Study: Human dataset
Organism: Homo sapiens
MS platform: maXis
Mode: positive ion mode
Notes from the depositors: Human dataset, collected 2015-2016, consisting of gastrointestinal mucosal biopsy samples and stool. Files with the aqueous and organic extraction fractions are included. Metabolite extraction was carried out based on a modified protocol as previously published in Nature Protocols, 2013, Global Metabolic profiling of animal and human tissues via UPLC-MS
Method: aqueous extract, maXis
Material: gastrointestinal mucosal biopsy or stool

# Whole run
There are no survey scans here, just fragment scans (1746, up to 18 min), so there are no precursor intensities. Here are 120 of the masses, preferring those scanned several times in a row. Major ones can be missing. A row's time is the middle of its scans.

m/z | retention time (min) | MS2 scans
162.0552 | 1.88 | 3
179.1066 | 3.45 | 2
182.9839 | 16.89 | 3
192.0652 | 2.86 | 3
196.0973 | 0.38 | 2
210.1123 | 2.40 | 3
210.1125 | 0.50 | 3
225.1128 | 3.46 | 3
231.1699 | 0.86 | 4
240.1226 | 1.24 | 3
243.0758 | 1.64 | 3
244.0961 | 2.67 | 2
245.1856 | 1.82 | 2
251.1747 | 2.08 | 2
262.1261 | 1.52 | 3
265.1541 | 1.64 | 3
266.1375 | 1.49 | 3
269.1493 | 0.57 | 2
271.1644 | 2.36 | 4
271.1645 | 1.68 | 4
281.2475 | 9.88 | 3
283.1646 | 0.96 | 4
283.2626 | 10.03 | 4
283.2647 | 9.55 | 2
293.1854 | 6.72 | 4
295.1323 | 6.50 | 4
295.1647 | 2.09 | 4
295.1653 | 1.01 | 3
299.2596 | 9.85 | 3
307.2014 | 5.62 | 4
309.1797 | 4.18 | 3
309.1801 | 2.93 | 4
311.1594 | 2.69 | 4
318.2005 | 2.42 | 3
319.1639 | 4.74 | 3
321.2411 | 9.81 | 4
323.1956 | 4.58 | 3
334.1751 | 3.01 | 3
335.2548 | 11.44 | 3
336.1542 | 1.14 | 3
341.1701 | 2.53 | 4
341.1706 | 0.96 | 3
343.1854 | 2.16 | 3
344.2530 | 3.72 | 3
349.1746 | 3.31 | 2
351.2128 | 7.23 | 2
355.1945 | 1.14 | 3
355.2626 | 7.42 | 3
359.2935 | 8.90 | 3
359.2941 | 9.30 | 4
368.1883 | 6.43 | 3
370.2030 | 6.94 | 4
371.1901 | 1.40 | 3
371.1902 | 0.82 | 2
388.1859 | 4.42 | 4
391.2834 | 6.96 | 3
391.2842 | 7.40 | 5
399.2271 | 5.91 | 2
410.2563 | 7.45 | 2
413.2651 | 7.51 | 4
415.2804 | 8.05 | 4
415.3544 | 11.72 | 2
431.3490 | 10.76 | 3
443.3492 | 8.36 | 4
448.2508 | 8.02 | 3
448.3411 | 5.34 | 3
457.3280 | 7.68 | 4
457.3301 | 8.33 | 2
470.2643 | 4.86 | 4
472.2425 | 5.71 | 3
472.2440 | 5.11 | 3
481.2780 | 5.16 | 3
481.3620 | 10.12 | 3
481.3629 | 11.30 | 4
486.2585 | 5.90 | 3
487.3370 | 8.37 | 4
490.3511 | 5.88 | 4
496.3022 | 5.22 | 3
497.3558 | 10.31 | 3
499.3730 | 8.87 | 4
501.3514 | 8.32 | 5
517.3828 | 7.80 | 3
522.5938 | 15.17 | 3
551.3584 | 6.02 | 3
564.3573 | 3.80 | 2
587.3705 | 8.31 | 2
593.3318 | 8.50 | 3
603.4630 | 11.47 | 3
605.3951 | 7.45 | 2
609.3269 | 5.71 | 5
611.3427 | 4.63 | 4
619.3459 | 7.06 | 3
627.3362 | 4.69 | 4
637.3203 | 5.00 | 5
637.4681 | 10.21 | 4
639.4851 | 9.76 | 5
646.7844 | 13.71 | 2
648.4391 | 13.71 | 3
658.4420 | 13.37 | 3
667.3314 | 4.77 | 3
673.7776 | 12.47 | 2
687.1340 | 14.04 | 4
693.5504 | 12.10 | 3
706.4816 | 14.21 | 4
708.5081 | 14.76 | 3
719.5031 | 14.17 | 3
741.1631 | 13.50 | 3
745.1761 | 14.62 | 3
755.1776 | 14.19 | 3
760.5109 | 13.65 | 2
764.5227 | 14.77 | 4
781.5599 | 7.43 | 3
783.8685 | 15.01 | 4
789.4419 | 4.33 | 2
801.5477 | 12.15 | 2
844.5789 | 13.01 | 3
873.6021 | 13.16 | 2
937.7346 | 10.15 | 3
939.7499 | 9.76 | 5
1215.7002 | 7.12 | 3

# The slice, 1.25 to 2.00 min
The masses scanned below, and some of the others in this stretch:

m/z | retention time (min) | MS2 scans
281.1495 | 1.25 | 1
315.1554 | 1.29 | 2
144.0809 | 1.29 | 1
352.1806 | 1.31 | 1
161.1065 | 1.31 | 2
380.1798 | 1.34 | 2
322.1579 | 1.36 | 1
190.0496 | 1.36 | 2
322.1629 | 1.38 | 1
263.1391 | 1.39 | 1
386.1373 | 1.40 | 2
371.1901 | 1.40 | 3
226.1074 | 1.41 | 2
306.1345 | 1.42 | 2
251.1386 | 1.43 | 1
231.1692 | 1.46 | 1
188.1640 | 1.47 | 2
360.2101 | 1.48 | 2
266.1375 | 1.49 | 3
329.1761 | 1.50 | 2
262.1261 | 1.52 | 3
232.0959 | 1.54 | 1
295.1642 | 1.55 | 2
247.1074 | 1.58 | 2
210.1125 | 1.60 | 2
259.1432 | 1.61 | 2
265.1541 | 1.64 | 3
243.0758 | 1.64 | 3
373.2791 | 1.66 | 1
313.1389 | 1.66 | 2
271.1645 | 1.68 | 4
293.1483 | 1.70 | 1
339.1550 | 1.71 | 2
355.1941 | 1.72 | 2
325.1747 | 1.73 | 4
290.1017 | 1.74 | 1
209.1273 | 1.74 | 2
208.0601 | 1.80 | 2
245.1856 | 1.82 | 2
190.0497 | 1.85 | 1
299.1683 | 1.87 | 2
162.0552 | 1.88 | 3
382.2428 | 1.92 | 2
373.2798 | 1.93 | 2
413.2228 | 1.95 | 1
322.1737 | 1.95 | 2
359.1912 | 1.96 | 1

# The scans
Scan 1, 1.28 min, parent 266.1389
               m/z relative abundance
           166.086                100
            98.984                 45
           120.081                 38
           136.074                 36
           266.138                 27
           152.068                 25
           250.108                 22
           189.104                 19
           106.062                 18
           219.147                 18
Tentative composition C14H20NO4+. A better scan would help confirm this. Some main peaks are unassigned, so the spectrum may be mixed.

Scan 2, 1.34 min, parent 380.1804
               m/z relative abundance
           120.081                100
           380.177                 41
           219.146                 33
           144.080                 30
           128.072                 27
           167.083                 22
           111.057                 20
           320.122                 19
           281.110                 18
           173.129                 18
Tentative composition C18H26N3O6+.

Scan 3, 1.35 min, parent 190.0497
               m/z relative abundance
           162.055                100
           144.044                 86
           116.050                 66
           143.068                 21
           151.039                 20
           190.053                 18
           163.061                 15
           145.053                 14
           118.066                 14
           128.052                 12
C10H8NO3+; most likely C10H7NO3 as [M+H]+. No structure assigned. Confidence 0.90.
Ranked candidates for C10H7NO3 [M+H]+:
Kynurenic acid, O=C(O)c1cc(=O)c2ccccc2[nH]1: 0.10
8-hydroxy-2-quinolinecarboxylic acid, O=C(O)c1ccc2cccc(O)c2n1: 0.06
none of these: 0.84
Peak formulas, by exact mass:
144.044 C9H6NO+ loss of CH2O2
145.053 C9H7NO+•
151.039 C8H7O3+ loss of C2HN
162.055 C9H8NO2+ loss of CO

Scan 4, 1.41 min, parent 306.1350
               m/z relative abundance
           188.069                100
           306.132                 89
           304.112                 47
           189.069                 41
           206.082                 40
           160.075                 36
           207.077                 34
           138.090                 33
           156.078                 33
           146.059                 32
No confident match or formula.

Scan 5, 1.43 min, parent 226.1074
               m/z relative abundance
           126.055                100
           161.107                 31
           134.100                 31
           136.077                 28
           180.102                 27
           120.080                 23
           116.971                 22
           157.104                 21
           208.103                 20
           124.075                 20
Tentative composition C11H16NO4+. A better scan would help confirm this. Some main peaks are unassigned, so the spectrum may be mixed.

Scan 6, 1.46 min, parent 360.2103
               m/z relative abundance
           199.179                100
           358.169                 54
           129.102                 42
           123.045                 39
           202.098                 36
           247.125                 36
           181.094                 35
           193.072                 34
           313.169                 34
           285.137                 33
Fragments with one fitting formula: 129.102 C6H13N2O+.

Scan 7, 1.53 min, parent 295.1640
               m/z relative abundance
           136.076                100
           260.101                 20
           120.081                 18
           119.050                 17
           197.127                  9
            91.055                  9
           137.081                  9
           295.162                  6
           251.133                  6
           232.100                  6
C15H23N2O4+; most likely C15H22N2O4 as [M+H]+. No structure assigned. Confidence 0.92. Class: Carboxylic acids and derivatives.
Peak formulas, by exact mass:
119.050 C8H7O+ loss of C7H16N2O3
120.081 C8H10N+ loss of C7H13NO4
136.076 C8H10NO+ loss of C7H13NO3
295.162 precursor

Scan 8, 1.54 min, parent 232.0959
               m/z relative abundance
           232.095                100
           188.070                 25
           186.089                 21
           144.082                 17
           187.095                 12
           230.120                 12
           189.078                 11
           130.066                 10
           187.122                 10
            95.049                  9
Tentative composition C13H14NO3+.

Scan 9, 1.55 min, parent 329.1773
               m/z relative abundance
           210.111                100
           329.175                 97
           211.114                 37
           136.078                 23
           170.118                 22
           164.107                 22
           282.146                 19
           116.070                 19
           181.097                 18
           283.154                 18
Fragments with one fitting formula: 116.070 C5H10NO2+.

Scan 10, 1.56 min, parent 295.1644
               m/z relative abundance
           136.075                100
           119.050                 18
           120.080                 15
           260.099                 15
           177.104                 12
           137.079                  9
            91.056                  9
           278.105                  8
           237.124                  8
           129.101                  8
[M+H]+ of C15H22N2O4; a weak lead is H-Tyr-Ile-OH, CCC(C)C(NC(=O)C(N)Cc1ccc(O)cc1)C(=O)O or something close to it. Confidence 0.58. Class: Carboxylic acids and derivatives.
Peak formulas, by exact mass:
119.050 C8H7O+ loss of C7H16N2O3
120.080 C8H10N+ loss of C7H13NO4
136.075 C8H10NO+ loss of C7H13NO3

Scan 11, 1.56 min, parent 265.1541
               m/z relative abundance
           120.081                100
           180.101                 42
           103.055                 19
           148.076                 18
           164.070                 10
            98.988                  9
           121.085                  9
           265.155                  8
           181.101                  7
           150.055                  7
C14H21N2O3+; most likely C14H20N2O3 as [M+H]+. No structure assigned. Confidence 0.87. Class: Carboxylic acids and derivatives.
Peak formulas, by exact mass:
120.081 C8H10N+ loss of C6H11NO3
148.076 C9H10NO+ loss of C5H11NO2
150.055 C8H8NO2+ loss of C6H13NO
164.070 C9H10NO2+ loss of C5H11NO
180.101 C10H14NO2+ loss of C4H7NO
265.155 precursor

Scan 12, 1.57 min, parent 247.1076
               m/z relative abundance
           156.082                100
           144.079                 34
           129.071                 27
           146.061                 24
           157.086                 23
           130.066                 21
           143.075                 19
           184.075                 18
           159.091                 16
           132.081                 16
Fragments with one fitting formula: 132.081 C9H10N+.

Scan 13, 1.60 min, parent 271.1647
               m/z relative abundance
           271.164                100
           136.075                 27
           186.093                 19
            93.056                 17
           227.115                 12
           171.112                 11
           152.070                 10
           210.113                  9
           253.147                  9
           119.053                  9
Tentative composition C13H23N2O4+. A better scan would help confirm this.

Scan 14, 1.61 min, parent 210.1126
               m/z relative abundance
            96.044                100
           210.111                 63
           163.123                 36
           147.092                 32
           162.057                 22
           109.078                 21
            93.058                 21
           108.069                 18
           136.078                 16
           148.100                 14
Ion formula C11H16NO3+; adduct and structure open. A better scan would help confirm this.

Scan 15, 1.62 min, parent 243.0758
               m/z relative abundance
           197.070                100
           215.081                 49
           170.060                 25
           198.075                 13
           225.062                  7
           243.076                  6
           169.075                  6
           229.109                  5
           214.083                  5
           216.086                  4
C13H11N2O3+; most likely C13H10N2O3 as [M+H]+. No structure assigned. Confidence 0.98.
Ranked candidates for C13H10N2O3 [M+H]+:
Cc1nc(C(=O)O)cc2c1[nH]c1ccc(O)cc12 (in silico): 0.08
5-(6-hydroxy-1H-indol-3-yl)-1H-pyrrole-2-carboxylic acid, O=C(O)c1ccc(-c2c[nH]c3cc(O)ccc23)[nH]1: 0.04
Cc1nc(C(=O)O)cc2c1[nH]c1cc(O)ccc12 (in silico): 0.03
5-(4-hydroxy-1H-indol-3-yl)-1H-pyrrole-2-carboxylic acid, O=C(O)c1ccc(-c2c[nH]c3cccc(O)c23)[nH]1: 0.03
none of these: 0.82
Peak formulas, by exact mass:
169.075 C11H9N2+ loss of C2H2O3
170.060 C11H8NO+ loss of C2H3NO2
197.070 C12H9N2O+ loss of CH2O2
215.081 C12H11N2O2+ loss of CO
243.076 precursor

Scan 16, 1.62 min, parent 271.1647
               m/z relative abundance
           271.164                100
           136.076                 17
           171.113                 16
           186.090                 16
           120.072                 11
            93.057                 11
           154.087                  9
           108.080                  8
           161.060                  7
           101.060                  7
Tentative composition C13H23N2O4+. A better scan would help confirm this.

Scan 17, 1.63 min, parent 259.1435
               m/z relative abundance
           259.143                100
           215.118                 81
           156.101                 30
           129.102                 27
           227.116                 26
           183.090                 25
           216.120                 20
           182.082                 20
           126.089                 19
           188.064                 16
Tentative composition C15H19N2O2+.

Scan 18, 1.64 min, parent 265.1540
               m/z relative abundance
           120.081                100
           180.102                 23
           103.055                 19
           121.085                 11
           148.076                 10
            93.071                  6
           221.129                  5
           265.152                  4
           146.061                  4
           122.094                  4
C14H21N2O3+; most likely C14H20N2O3 as [M+H]+. No structure assigned. Confidence 0.97. Class: Carboxylic acids and derivatives.
Peak formulas, by exact mass:
103.055 C8H7+ loss of C6H14N2O3
120.081 C8H10N+ loss of C6H11NO3
148.076 C9H10NO+ loss of C5H11NO2
180.102 C10H14NO2+ loss of C4H7NO
221.129 C12H17N2O2+ loss of C2H4O
265.152 precursor

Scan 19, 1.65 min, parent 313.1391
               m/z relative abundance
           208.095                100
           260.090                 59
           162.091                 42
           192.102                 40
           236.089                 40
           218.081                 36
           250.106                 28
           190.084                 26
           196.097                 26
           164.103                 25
Tentative composition C14H21N2O6+. A better scan would help confirm this. Confidence 0.80.
Peak formulas, by exact mass:
162.091 C10H12NO+ loss of C4H9NO5
192.102 C11H14NO2+ loss of C3H7NO4
196.097 C10H14NO3+ loss of C4H7NO3
218.081 C12H12NO3+
250.106 C13H16NO4+ loss of CH5NO2

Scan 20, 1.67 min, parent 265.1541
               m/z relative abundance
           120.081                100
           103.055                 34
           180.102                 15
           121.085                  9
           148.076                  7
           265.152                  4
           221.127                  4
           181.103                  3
C14H21N2O3+; most likely C14H20N2O3 as [M+H]+. No structure assigned. A better scan would help confirm this. Confidence 0.91.
Peak formulas, by exact mass:
103.055 C8H7+ loss of C6H14N2O3
120.081 C8H10N+ loss of C6H11NO3
148.076 C9H10NO+ loss of C5H11NO2
180.102 C10H14NO2+ loss of C4H7NO
265.152 precursor

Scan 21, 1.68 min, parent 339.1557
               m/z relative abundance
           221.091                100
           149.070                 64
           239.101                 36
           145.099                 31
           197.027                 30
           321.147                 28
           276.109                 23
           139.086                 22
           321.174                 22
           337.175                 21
Tentative composition C16H23N2O6+. A better scan would help confirm this.

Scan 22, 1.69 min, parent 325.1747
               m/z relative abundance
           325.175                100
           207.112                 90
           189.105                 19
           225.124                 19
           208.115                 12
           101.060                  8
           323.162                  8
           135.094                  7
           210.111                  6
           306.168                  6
Tentative composition C16H25N2O5+. Confidence 0.62.
Peak formulas, by exact mass:
101.060 C5H9O2+
207.112 C11H15N2O2+ loss of C5H10O3
225.124 C11H17N2O3+ loss of C5H8O2
325.175 precursor

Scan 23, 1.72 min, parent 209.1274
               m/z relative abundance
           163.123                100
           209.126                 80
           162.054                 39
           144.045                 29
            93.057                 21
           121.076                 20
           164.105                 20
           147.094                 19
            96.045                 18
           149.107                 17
Precursor loses CH2O2 to 163.123, C2H4O2 to 149.107. Fragments with one fitting formula: 163.123 C10H15N2+, 149.107 C9H13N2+, 121.076 C7H9N2+, 96.045 C5H6NO+. Ranked ion formulas (unconfirmed): C11H17N2O2+ 0.35.

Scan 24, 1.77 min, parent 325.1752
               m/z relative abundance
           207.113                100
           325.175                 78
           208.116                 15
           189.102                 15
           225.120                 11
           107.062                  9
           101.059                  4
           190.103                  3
Tentative composition C16H25N2O5+. A better scan would help confirm this. Confidence 0.80.
Peak formulas, by exact mass:
101.059 C5H9O2+
189.102 C11H13N2O+ loss of C5H12O4
207.113 C11H15N2O2+ loss of C5H10O3
325.175 precursor

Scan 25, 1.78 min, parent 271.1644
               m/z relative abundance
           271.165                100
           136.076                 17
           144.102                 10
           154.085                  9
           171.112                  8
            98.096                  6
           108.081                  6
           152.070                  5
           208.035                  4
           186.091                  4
Tentative composition C13H23N2O4+.

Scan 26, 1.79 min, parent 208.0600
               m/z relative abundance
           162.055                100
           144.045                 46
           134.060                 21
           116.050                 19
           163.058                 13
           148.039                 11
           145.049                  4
C10H10NO4+; most likely C10H9NO4 as [M+H]+. No structure assigned. Confidence 1.00. Class: Indoles and derivatives.
Ranked candidates for C10H9NO4 [M+H]+:
2-(7-hydroxy-2-oxo-1,3-dihydroindol-3-yl)acetic acid, O=C(O)CC1C(=O)Nc2c(O)cccc21: 0.14
2-(6-hydroxy-2-oxo-1,3-dihydroindol-3-yl)acetic acid, O=C(O)CC1C(=O)Nc2cc(O)ccc21: 0.05
2-(5-hydroxy-2-oxo-1,3-dihydroindol-3-yl)acetic acid, O=C(O)CC1C(=O)Nc2ccc(O)cc21 (in silico): 0.03
none of these: 0.78
Peak formulas, by exact mass:
116.050 C8H6N+ loss of C2H4O4
134.060 C8H8NO+ loss of C2H2O3
144.045 C9H6NO+ loss of CH2O2 + H2O
148.039 C8H6NO2+ loss of C2H4O2
162.055 C9H8NO2+ loss of CH2O2

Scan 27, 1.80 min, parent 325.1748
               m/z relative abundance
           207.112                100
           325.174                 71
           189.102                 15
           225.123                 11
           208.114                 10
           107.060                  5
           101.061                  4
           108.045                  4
Tentative composition C16H25N2O5+. A better scan would help confirm this. Confidence 0.81.
Peak formulas, by exact mass:
107.060 C6H7N2+
189.102 C11H13N2O+ loss of C5H12O4
207.112 C11H15N2O2+ loss of C5H10O3
225.123 C11H17N2O3+ loss of C5H8O2

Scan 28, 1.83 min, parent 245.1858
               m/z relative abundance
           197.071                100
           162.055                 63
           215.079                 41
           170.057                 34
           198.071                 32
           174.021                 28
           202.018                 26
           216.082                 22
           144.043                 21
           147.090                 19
Unassigned.

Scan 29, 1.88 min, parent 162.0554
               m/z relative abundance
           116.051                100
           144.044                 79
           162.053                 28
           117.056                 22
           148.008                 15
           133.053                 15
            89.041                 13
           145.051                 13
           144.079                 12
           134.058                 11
Precursor loses CH2O2 to 116.051.

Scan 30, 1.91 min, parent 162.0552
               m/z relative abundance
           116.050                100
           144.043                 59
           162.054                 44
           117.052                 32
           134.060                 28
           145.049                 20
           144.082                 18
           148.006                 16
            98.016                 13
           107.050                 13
C9H8NO2+; most likely C9H7NO2 as [M+H]+. No structure assigned. A better scan would help confirm this. Confidence 0.84.
Ranked candidates for C9H7NO2 [M+H]+:
2,8-Quinolinediol, O=c1ccc2cccc(O)c2[nH]1: 0.20
quinoline-2,6-diol, Oc1ccc2nc(O)ccc2c1: 0.03
none of these: 0.77
Peak formulas, by exact mass:
107.050 C7H7O+ loss of C2HNO
116.050 C8H6N+ loss of CH2O2
134.060 C8H8NO+ loss of CO
144.043 C9H6NO+ loss of H2O
162.054 precursor

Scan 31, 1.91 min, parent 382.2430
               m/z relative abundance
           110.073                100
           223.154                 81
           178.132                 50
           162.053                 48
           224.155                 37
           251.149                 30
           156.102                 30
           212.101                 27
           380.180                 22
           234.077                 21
Fragments with one fitting formula: 156.102 C8H14NO2+.

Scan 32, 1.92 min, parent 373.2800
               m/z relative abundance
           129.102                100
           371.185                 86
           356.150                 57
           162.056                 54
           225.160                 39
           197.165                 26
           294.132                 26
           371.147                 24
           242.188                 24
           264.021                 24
Fragments with one fitting formula: 129.102 C6H13N2O+.

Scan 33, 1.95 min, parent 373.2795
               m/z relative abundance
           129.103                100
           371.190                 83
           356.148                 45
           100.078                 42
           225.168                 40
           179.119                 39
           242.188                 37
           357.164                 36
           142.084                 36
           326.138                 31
Not annotated.

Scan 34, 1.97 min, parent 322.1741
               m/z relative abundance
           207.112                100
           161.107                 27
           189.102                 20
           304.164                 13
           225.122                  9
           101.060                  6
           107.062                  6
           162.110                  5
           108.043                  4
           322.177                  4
Tentative composition C16H24N3O4+. A better scan would help confirm this. Confidence 0.64.
Peak formulas, by exact mass:
101.060 C5H9O2+
161.107 C10H13N2+ loss of C6H11NO4
189.102 C11H13N2O+ loss of C5H11NO3
207.112 C11H15N2O2+ loss of C5H9NO2
225.122 C11H17N2O3+ loss of C5H7NO
322.177 precursor

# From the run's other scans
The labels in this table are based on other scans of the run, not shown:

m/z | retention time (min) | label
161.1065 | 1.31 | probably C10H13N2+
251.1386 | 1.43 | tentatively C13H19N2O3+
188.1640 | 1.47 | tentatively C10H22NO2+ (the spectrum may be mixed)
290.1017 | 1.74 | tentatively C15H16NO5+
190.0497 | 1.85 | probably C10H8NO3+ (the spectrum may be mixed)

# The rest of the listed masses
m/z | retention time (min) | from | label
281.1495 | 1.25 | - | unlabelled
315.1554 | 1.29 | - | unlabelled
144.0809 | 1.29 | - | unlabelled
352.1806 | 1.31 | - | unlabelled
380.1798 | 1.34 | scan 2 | tentatively C18H26N3O6+
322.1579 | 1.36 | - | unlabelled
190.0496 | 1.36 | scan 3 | probably C10H7NO3 [M+H]+
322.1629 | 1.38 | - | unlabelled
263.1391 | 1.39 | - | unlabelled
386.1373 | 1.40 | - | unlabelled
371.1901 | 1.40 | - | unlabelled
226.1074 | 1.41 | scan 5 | tentatively C11H16NO4+ (the spectrum may be mixed)
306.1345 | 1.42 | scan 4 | unlabelled
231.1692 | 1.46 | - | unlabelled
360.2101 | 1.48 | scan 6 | unlabelled
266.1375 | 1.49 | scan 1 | tentatively C14H20NO4+ (the spectrum may be mixed)
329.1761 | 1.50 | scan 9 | unlabelled
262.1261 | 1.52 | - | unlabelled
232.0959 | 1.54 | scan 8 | tentatively C13H14NO3+
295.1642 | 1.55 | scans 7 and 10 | tentatively H-Tyr-Ile-OH or an isomer, C15H22N2O4 [M+H]+
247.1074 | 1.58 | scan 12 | unlabelled
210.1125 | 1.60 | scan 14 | probably C11H16NO3+
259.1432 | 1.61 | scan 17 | tentatively C15H19N2O2+
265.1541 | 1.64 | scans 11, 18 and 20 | probably C14H20N2O3 [M+H]+
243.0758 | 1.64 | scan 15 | probably C13H10N2O3 [M+H]+
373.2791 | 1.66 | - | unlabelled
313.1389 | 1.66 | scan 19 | tentatively C14H21N2O6+
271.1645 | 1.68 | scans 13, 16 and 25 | tentatively C13H23N2O4+
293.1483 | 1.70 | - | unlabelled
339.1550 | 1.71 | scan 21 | tentatively C16H23N2O6+
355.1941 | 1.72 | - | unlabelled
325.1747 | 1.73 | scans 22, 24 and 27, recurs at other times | tentatively C16H25N2O5+ (perhaps background, or a peak's tail)
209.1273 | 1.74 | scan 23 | unlabelled
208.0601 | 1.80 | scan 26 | probably C10H9NO4 [M+H]+
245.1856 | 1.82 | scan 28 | unlabelled
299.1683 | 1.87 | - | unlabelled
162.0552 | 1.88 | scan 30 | probably C9H7NO2 [M+H]+
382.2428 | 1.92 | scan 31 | unlabelled
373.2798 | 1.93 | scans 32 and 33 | unlabelled
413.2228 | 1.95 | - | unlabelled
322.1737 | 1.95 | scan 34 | tentatively C16H24N3O4+
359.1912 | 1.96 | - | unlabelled